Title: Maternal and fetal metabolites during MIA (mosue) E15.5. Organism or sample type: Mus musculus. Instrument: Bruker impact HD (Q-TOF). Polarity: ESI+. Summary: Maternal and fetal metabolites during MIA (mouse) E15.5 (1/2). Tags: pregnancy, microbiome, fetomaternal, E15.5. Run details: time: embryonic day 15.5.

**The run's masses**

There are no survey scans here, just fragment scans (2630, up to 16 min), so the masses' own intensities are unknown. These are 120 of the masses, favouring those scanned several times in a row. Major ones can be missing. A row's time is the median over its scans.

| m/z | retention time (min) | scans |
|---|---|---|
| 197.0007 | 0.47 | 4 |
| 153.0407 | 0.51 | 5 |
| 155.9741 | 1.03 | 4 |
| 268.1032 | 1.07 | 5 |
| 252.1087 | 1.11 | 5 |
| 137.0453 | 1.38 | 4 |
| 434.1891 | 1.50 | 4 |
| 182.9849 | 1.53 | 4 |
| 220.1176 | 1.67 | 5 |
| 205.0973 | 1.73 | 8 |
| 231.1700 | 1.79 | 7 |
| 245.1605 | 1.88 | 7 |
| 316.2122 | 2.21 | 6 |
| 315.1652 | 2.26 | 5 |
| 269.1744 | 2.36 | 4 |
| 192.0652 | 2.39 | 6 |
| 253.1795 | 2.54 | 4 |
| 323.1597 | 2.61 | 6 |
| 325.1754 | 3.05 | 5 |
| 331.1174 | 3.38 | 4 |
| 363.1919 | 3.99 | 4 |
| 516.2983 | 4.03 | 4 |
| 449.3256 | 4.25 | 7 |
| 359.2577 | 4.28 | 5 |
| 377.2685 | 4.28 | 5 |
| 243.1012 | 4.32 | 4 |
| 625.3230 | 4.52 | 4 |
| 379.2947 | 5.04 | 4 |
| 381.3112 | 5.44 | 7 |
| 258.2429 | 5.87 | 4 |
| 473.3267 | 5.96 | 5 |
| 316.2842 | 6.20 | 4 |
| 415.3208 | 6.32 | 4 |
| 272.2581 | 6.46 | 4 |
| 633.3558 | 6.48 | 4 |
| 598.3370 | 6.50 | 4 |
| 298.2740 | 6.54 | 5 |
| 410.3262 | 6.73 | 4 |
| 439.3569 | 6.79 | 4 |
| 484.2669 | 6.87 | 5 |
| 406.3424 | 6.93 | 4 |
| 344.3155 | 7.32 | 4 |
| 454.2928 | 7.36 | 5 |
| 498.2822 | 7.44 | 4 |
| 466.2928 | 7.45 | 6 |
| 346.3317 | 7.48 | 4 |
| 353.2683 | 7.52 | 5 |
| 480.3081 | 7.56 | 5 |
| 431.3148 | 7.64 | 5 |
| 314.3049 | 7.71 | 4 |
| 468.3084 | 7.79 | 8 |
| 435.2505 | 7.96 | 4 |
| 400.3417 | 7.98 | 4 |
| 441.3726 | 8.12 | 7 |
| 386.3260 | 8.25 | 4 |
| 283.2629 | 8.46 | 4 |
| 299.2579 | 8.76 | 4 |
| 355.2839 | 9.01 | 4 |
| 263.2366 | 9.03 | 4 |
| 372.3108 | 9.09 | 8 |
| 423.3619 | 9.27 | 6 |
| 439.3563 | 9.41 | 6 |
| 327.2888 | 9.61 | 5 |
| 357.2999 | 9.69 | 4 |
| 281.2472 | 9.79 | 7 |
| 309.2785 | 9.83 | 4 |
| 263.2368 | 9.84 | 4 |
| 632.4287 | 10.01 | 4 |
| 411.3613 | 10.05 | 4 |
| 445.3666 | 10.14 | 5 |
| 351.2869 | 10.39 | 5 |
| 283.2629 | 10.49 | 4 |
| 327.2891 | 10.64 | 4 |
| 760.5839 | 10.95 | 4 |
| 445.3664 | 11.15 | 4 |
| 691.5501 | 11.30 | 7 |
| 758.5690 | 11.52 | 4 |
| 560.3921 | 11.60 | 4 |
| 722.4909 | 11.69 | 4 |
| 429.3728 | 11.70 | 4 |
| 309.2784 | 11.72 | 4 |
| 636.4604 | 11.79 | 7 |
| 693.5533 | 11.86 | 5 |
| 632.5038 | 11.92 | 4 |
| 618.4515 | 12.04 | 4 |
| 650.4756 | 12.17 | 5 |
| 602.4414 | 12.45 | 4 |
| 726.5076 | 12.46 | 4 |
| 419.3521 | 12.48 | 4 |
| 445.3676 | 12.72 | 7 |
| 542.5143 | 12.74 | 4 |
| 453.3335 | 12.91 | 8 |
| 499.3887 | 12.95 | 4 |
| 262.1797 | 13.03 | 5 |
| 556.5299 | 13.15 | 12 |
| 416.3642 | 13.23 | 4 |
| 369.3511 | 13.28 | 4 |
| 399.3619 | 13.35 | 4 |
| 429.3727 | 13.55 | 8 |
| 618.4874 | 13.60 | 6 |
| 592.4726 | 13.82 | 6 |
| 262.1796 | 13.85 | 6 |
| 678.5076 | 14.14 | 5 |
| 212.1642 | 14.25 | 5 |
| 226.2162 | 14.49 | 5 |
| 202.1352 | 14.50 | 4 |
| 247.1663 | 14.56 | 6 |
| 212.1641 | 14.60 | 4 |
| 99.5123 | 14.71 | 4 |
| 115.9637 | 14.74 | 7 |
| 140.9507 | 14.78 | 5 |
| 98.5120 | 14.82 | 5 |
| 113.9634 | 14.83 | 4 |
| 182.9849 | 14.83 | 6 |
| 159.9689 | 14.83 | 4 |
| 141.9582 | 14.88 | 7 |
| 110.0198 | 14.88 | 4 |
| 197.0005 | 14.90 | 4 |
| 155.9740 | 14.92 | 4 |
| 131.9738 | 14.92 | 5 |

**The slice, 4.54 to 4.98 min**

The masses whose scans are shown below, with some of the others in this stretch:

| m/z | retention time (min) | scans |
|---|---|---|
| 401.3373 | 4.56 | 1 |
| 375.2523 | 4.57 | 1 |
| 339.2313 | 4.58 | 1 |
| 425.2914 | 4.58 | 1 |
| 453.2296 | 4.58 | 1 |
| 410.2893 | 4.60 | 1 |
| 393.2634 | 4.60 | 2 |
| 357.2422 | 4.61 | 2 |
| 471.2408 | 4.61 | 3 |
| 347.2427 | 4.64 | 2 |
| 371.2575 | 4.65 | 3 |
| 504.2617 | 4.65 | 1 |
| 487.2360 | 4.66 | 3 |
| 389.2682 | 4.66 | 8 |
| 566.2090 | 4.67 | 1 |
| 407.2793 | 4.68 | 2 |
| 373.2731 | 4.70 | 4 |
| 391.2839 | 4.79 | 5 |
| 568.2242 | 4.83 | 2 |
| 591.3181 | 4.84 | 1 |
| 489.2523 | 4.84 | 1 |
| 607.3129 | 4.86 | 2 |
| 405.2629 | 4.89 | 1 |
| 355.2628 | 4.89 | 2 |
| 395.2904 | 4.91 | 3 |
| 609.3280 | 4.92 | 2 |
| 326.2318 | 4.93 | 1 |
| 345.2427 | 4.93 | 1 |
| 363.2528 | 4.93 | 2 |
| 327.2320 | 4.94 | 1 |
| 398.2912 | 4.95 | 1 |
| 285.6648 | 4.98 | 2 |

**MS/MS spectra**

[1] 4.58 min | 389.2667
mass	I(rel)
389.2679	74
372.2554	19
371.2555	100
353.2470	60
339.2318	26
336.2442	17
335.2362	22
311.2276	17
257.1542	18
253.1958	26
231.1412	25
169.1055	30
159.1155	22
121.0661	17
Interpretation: Composition C24H37O4+; not identified further. This scan alone may not settle the call.

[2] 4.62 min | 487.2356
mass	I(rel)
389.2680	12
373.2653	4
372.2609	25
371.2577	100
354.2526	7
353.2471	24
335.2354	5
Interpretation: Tentative composition C24H39O8S+. The call may need more than this one scan. Much of the strong signal is not assigned to this ion.

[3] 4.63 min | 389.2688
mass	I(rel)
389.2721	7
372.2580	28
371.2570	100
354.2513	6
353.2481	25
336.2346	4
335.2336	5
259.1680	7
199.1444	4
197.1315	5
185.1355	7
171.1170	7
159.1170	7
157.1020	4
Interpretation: Composition C24H37O4+; not identified further. Estimated probability 1.00.
Candidates, with the chance of each: 3beta-Hydroxy-11-oxo-5beta-chol-8-en-24-oic Acid, CC(CCC(=O)O)C1CCC2C3=C(C(=O)CC21C)C1(C)CCC(O)CC1CC3 as [M+H]+, p=0.04 | 3,12-Diketocholanic acid, CC(CCC(=O)O)C1CCC2C3CCC4CC(=O)CCC4(C)C3CC(=O)C12C as [M+H]+, p=0.04 | 3beta,7alpha,12alpha-Trihydroxychol-5-en-24-oic Acid, CC(CCC(=O)O)C1CCC2C3C(O)C=C4CC(O)CCC4(C)C3CC(O)C12C as [M+H-H2O]+, p=0.03 | none of these, p=0.89
Peak formulas, by exact mass: 389.2721 = precursor | 371.2570 = C24H35O3+ (loss of H2O) | 353.2481 = C24H33O2+ (loss of 2 H2O) | 259.1680 = C17H23O2+ | 197.1315 = C15H17+ | 171.1170 = C13H15+ | 159.1170 = C12H15+

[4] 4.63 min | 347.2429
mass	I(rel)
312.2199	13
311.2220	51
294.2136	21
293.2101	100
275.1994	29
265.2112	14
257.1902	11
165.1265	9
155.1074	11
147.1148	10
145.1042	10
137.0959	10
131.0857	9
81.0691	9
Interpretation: Ion C18H35O6+, likely [M+H]+ of C18H34O6; structure open. Estimated probability 0.90. Likely class: Fatty Acyls.
Candidates for C18H34O6 [M+H]+, with the chance of each: Phloionic acid, O=C(O)CCCCCCCC(O)C(O)CCCCCCCC(=O)O, p=0.38 | none of these, p=0.62
Peak formulas, by exact mass: 311.2220 = C18H31O4+ (loss of 2 H2O) | 293.2101 = C18H29O3+ (loss of 3 H2O) | 275.1994 = C18H27O2+ | 257.1902 = C18H25O+ | 165.1265 = C11H17O+ | 155.1074 = C9H15O2+ | 137.0959 = C9H13O+ | 131.0857 = C10H11+ | 81.0691 = C6H9+

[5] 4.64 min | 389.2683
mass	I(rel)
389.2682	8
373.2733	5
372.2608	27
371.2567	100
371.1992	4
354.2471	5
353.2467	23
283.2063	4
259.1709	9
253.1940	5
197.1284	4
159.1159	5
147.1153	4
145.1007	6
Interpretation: Composition C24H37O4+; not identified further. Estimated probability 1.00. Likely class: Steroids and steroid derivatives.
Candidates, with the chance of each: 3beta-Hydroxy-11-oxo-5beta-chol-8-en-24-oic Acid, CC(CCC(=O)O)C1CCC2C3=C(C(=O)CC21C)C1(C)CCC(O)CC1CC3 as [M+H]+, p=0.04 | 3,12-Diketocholanic acid, CC(CCC(=O)O)C1CCC2C3CCC4CC(=O)CCC4(C)C3CC(=O)C12C as [M+H]+, p=0.04 | 3beta,7alpha,12alpha-Trihydroxychol-5-en-24-oic Acid, CC(CCC(=O)O)C1CCC2C3C(O)C=C4CC(O)CCC4(C)C3CC(O)C12C as [M+H-H2O]+, p=0.03 | none of these, p=0.89
Peak formulas, by exact mass: 389.2682 = precursor | 371.2567 = C24H35O3+ (loss of H2O) | 353.2467 = C24H33O2+ (loss of 2 H2O) | 253.1940 = C19H25+ | 159.1159 = C12H15+ | 145.1007 = C11H13+

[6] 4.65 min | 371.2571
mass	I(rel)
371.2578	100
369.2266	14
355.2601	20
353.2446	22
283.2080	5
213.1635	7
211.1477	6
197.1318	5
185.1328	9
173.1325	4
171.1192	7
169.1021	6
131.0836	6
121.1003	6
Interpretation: Composition C24H35O3+; not identified further.

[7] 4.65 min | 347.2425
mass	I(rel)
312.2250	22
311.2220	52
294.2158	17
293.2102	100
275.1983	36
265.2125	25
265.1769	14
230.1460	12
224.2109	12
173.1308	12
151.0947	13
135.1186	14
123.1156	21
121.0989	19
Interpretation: Ion C18H35O6+, likely [M+H]+ of C18H34O6; structure open.

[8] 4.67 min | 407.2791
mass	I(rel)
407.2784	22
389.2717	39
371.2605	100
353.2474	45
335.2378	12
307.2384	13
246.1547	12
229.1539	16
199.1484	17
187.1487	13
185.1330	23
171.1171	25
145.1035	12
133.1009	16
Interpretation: Ion C24H39O5+, likely [M+H]+ of C24H38O5; structure open.

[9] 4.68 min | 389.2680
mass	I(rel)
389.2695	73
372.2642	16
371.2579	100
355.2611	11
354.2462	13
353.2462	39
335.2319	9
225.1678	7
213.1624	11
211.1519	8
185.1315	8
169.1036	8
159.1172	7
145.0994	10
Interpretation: Composition C24H37O4+; not identified further. Estimated probability 1.00. Likely class: Steroids and steroid derivatives.
Candidates, with the chance of each: 3beta-Hydroxy-11-oxo-5beta-chol-8-en-24-oic Acid, CC(CCC(=O)O)C1CCC2C3=C(C(=O)CC21C)C1(C)CCC(O)CC1CC3 as [M+H]+, p=0.04 | 3,12-Diketocholanic acid, CC(CCC(=O)O)C1CCC2C3CCC4CC(=O)CCC4(C)C3CC(=O)C12C as [M+H]+, p=0.04 | 3beta,7alpha,12alpha-Trihydroxychol-5-en-24-oic Acid, CC(CCC(=O)O)C1CCC2C3C(O)C=C4CC(O)CCC4(C)C3CC(O)C12C as [M+H-H2O]+, p=0.03 | none of these, p=0.89
Peak formulas, by exact mass: 389.2695 = precursor | 371.2579 = C24H35O3+ (loss of H2O) | 353.2462 = C24H33O2+ (loss of 2 H2O) | 185.1315 = C14H17+ | 159.1172 = C12H15+

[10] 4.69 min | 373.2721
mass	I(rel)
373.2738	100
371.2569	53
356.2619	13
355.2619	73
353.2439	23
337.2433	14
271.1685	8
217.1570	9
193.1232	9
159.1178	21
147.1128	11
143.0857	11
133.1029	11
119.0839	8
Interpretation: Tentative composition C24H37O3+. This scan alone may not settle the call.

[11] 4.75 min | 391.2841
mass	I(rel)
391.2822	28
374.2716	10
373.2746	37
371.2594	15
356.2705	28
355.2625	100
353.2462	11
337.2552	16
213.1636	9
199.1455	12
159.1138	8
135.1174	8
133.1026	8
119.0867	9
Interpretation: Likely cholic acid, CC(CCC(=O)O)C1CCC2C3C(O)CC4CC(O)CCC4(C)C3CC(O)C12C or a close isomer (C24H40O5, [M+H-H2O]+). Estimated probability 0.74. Likely class: Steroids and steroid derivatives.
Candidates, with the chance of each: cholic acid, CC(CCC(=O)O)C1CCC2C3C(O)CC4CC(O)CCC4(C)C3CC(O)C12C as [M+H-H2O]+, p=0.35 | CC(CCC(=O)O)C1CCC2C3CCC4CC(O)CCC4(C)C34OC4CC12C as [M+H]+, p=0.04 | 3beta-Hydroxy-11-oxo-5beta-cholan-24-oic Acid, CC(CCC(=O)O)C1CCC2C3CCC4CC(O)CCC4(C)C3C(=O)CC12C as [M+H]+, p=0.04 | CC(CCC(=O)O)C1CCC2C3C(O)CC4CC(O)CCC4(C)C3C(O)CC12C as [M+H-H2O]+, p=0.04 | 3alpha,12alpha,15alpha-Trihydroxy-5beta-cholan-24-oic Acid, CC(CCC(=O)O)C1CC(O)C2C3CCC4CC(O)CCC4(C)C3CC(O)C12C as [M+H-H2O]+, p=0.04 | none of these, p=0.49
Peak formulas, by exact mass: 391.2822 = precursor | 356.2705 = C24H36O2+• | 355.2625 = C24H35O2+ (loss of 2 H2O) | 213.1636 = C16H21+ | 135.1174 = C10H15+

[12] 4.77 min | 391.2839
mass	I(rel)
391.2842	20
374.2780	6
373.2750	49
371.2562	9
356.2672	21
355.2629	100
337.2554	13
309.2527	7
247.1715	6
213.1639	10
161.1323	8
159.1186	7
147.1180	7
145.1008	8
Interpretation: Composition C24H39O4+; not identified further. Estimated probability 0.98. Likely class: Steroids and steroid derivatives. This scan alone may not settle the call.
Candidates, with the chance of each: 3beta-Hydroxy-11-oxo-5beta-cholan-24-oic Acid, CC(CCC(=O)O)C1CCC2C3CCC4CC(O)CCC4(C)C3C(=O)CC12C as [M+H]+, p=0.05 | cholic acid, CC(CCC(=O)O)C1CCC2C3C(O)CC4CC(O)CCC4(C)C3CC(O)C12C as [M+H-H2O]+, p=0.04 | 3a,7k-chenodeoxy-cholic-acid, CC(CCC(=O)O)C1CCC2C3C(=O)CC4CC(O)CCC4(C)C3CCC12C as [M+H]+, p=0.03 | none of these, p=0.88
Peak formulas, by exact mass: 391.2842 = precursor | 355.2629 = C24H35O2+ (loss of 2 H2O) | 213.1639 = C16H21+ | 161.1323 = C12H17+ | 145.1008 = C11H13+

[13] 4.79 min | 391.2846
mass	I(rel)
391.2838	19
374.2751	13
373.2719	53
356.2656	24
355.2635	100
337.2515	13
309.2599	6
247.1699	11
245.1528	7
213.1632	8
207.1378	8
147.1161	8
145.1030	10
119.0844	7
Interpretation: Composition C24H39O4+; not identified further. Estimated probability 1.00.
Peak formulas, by exact mass: 391.2838 = precursor | 373.2719 = C24H37O3+ (loss of H2O) | 355.2635 = C24H35O2+ (loss of 2 H2O) | 337.2515 = C24H33O+ (loss of 3 H2O) | 245.1528 = C16H21O2+ | 213.1632 = C16H21+ | 207.1378 = C13H19O2+ | 147.1161 = C11H15+ | 119.0844 = C9H11+

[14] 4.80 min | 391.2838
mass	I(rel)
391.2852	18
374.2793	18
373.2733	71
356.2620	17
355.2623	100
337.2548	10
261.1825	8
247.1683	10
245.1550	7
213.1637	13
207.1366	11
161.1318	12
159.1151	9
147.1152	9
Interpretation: Composition C24H39O4+; not identified further. Estimated probability 1.00. Likely class: Steroids and steroid derivatives.
Peak formulas, by exact mass: 391.2852 = precursor | 373.2733 = C24H37O3+ (loss of H2O) | 355.2623 = C24H35O2+ (loss of 2 H2O) | 247.1683 = C16H23O2+ | 213.1637 = C16H21+ | 207.1366 = C13H19O2+ | 161.1318 = C12H17+

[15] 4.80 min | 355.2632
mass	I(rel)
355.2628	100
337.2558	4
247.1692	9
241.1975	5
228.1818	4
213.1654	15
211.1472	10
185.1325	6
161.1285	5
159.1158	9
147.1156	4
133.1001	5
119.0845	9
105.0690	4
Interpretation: Composition C24H35O2+; not identified further. Possibly formed in the source. Estimated probability 0.99.
Peak formulas, by exact mass: 355.2628 = precursor | 247.1692 = C16H23O2+ | 211.1472 = C16H19+ | 185.1325 = C14H17+ | 159.1158 = C12H15+ | 147.1156 = C11H15+ | 133.1001 = C10H13+ | 119.0845 = C9H11+ | 105.0690 = C8H9+

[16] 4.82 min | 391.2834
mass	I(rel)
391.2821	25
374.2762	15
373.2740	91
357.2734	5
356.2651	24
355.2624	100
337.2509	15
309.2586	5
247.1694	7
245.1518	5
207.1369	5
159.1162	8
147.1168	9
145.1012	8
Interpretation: Composition C24H39O4+; not identified further. Estimated probability 1.00.
Candidates, with the chance of each: 3beta-Hydroxy-11-oxo-5beta-cholan-24-oic Acid, CC(CCC(=O)O)C1CCC2C3CCC4CC(O)CCC4(C)C3C(=O)CC12C as [M+H]+, p=0.06 | cholic acid, CC(CCC(=O)O)C1CCC2C3C(O)CC4CC(O)CCC4(C)C3CC(O)C12C as [M+H-H2O]+, p=0.04 | 3a,7k-chenodeoxy-cholic-acid, CC(CCC(=O)O)C1CCC2C3C(=O)CC4CC(O)CCC4(C)C3CCC12C as [M+H]+, p=0.04 | none of these, p=0.86
Peak formulas, by exact mass: 391.2821 = precursor | 373.2740 = C24H37O3+ (loss of H2O) | 355.2624 = C24H35O2+ (loss of 2 H2O) | 337.2509 = C24H33O+ (loss of 3 H2O) | 247.1694 = C16H23O2+ | 207.1369 = C13H19O2+ | 159.1162 = C12H15+ | 147.1168 = C11H15+ | 145.1012 = C11H13+

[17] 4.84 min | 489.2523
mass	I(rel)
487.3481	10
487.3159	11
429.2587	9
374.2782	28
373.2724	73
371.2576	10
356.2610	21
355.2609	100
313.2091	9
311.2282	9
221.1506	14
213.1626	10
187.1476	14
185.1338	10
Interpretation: Ion C24H41O8S+, likely [M+H]+ of C24H40O8S; structure open. Much of the strong signal is not assigned to this ion.

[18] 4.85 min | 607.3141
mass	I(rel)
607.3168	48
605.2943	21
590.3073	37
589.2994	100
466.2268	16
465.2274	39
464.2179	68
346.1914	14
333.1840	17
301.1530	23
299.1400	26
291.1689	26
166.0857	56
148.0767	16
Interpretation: Ion C33H43N4O7+, likely [M+H]+ of C33H42N4O7; structure open. Estimated probability 0.93. Likely class: Tetrapyrroles and derivatives.
Peak formulas, by exact mass: 607.3168 = precursor | 590.3073 = C33H42N4O6+• | 589.2994 = C33H41N4O6+ (loss of H2O) | 465.2274 = C28H33O6+ | 464.2179 = C26H30N3O5+ | 346.1914 = C22H24N3O+ | 333.1840 = C23H25O2+ | 301.1530 = C17H21N2O3+ | 291.1689 = C16H23N2O3+ | 166.0857 = C9H12NO2+

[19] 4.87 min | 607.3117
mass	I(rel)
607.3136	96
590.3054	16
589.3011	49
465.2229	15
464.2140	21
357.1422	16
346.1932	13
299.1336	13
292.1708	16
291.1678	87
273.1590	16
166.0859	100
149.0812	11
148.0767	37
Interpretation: Ion C33H43N4O7+, likely [M+H]+ of C33H42N4O7; structure open. Estimated probability 0.73.
Peak formulas, by exact mass: 607.3136 = precursor | 589.3011 = C33H41N4O6+ (loss of H2O) | 346.1932 = C24H26O2+• | 299.1336 = C12H19N4O5+ | 273.1590 = C16H21N2O2+ | 166.0859 = C9H12NO2+

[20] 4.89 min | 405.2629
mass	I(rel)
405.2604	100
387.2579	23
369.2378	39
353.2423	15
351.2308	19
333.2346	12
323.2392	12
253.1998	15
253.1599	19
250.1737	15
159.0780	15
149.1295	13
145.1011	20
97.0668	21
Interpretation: Precursor loses 3 H2O to 351.2308. Small ions: 145.1011 C11H13+. No confident formula. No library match.

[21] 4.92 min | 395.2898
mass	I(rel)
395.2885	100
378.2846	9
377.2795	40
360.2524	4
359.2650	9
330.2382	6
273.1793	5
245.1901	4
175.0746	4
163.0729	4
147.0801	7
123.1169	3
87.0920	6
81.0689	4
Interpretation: Precursor loses H2O to 377.2795. Tentative formulas, best first: C22H39N2O4+, score 0.97. Top candidate: [M+H]+ of C22H38N2O4. Under C22H39N2O4+: fragments: 377.2795 C22H37N2O3+, 360.2524 C22H34NO3+, 245.1901 C17H25O+, 175.0746 C11H11O2+, 147.0801 C10H11O+, 123.1169 C9H15+, 87.0920 C4H11N2+, 81.0689 C6H9+. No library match.

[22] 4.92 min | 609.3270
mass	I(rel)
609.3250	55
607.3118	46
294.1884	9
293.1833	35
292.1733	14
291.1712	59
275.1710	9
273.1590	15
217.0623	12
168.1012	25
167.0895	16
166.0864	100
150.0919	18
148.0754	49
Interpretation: Ion C33H45N4O7+, likely [M+H]+ of C33H44N4O7; structure open. Estimated probability 0.75.
Candidates for C33H44N4O7 [M+H]+, with the chance of each: CCC1=C(C)C(Cc2[nH]c(Cc3[nH]c(CC4NC(=O)C(C)=C4CCO)c(C)c3CCC(=O)O)c(CCC(=O)O)c2C)NC1=O, p=0.06 | CCC1C(=O)NC(Cc2[nH]c(Cc3[nH]c(C=C4NC(=O)C(C)C4CC)c(C)c3CCC(=O)O)c(CCC(=O)O)c2C)C1=CO, p=0.05 | CCC1=C(C)C(O)(Cc2[nH]c(Cc3[nH]c(C=C4NC(=O)C(C)C4CC)c(C)c3CCC(=O)O)c(CCC(=O)O)c2C)NC1=O, p=0.04 | none of these, p=0.85
Peak formulas, by exact mass: 609.3250 = precursor | 275.1710 = C11H23N4O4+ | 273.1590 = C16H21N2O2+ | 168.1012 = C9H14NO2+ | 166.0864 = C9H12NO2+ | 150.0919 = C9H12NO+ | 148.0754 = C9H10NO+

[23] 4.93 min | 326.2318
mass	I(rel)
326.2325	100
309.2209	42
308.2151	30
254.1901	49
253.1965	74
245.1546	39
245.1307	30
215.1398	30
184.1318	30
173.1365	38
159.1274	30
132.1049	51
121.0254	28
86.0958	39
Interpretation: Tentative composition C18H32NO4+. The call may need more than this one scan. Much of the strong signal is not assigned to this ion.

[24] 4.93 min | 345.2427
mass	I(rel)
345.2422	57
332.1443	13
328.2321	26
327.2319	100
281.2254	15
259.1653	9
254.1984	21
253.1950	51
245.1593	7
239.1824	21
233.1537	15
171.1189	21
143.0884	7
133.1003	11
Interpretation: Composition C22H33O3+; not identified further. Estimated probability 0.98.
Peak formulas, by exact mass: 345.2422 = precursor | 327.2319 = C22H31O2+ (loss of H2O) | 281.2254 = C21H29+ (loss of CH2O2 + H2O) | 253.1950 = C19H25+ (loss of C3H8O3) | 233.1537 = C15H21O2+ | 133.1003 = C10H13+

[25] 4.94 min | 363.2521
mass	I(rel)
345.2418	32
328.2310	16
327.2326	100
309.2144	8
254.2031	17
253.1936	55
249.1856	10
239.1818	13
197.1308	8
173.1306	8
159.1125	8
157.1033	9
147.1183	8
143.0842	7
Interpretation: Composition C22H35O4+; not identified further.

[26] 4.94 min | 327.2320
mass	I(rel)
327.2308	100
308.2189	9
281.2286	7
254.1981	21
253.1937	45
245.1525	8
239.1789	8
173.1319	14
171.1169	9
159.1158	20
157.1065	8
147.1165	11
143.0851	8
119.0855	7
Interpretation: Tentative composition C22H31O2+. Estimated probability 0.88.
Peak formulas, by exact mass: 327.2308 = precursor | 253.1937 = C19H25+ (loss of C3H6O2) | 245.1525 = C16H21O2+ (loss of C6H10) | 239.1789 = C18H23+ (loss of C4H8O2) | 173.1319 = C13H17+ | 171.1169 = C13H15+ | 159.1158 = C12H15+ | 147.1165 = C11H15+ | 143.0851 = C11H11+ | 119.0855 = C9H11+

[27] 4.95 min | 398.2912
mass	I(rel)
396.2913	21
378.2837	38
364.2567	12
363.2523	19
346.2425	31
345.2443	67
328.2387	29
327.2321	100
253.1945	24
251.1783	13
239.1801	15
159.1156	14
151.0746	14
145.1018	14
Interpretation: Precursor loses HF to 378.2837. No confident formula. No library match.

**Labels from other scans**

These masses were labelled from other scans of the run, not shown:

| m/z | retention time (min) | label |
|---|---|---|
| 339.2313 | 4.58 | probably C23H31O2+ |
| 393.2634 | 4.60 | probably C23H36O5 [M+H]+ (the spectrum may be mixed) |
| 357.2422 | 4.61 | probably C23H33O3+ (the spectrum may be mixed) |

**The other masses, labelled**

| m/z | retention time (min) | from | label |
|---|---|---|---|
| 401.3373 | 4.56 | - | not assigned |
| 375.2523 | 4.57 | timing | probably [M+H-H2O]+ of the molecule that gives 393.2634 (C23H36O5) |
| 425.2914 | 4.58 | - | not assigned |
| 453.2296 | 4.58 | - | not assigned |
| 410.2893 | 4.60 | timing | probably [M+NH4]+ of the molecule that gives 393.2634 (C23H36O5) |
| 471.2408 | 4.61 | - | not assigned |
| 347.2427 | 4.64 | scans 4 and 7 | probably C18H34O6 [M+H]+ |
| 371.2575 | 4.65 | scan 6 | probably C24H35O3+ |
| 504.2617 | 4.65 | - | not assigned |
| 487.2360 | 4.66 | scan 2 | tentatively C24H39O8S+ (the spectrum may be mixed) |
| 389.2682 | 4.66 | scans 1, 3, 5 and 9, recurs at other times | probably C24H37O4+ (perhaps background, or a peak's tail) |
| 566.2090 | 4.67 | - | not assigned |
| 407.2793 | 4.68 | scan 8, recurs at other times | probably C24H38O5 [M+H]+ (perhaps background, or a peak's tail) |
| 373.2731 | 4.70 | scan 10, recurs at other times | tentatively C24H37O3+ (perhaps background, or a peak's tail) |
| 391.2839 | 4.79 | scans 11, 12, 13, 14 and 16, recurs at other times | likely cholic acid or an isomer, C24H40O5 [M+H-H2O]+ (perhaps background, or a peak's tail) |
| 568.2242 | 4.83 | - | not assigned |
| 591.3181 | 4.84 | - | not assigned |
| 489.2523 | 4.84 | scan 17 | probably C24H40O8S [M+H]+ (the spectrum may be mixed) |
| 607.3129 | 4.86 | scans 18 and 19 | probably C33H42N4O7 [M+H]+ |
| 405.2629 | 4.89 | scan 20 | not assigned |
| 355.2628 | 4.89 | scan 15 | C24H35O2+ |
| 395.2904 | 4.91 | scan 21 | not assigned |
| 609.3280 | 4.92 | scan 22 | probably C33H44N4O7 [M+H]+ |
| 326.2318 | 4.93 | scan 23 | tentatively C18H32NO4+ (the spectrum may be mixed) |
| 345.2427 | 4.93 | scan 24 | C22H33O3+ |
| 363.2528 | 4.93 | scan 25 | probably C22H35O4+ |
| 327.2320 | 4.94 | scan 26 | tentatively C22H31O2+ |
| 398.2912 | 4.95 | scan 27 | not assigned |
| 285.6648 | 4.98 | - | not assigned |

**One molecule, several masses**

- At 4.60 min, 3 masses probably come from one molecule, C23H36O5: 393.2634 [M+H]+, 410.2893 [M+NH4]+ and 375.2523 [M+H-H2O]+.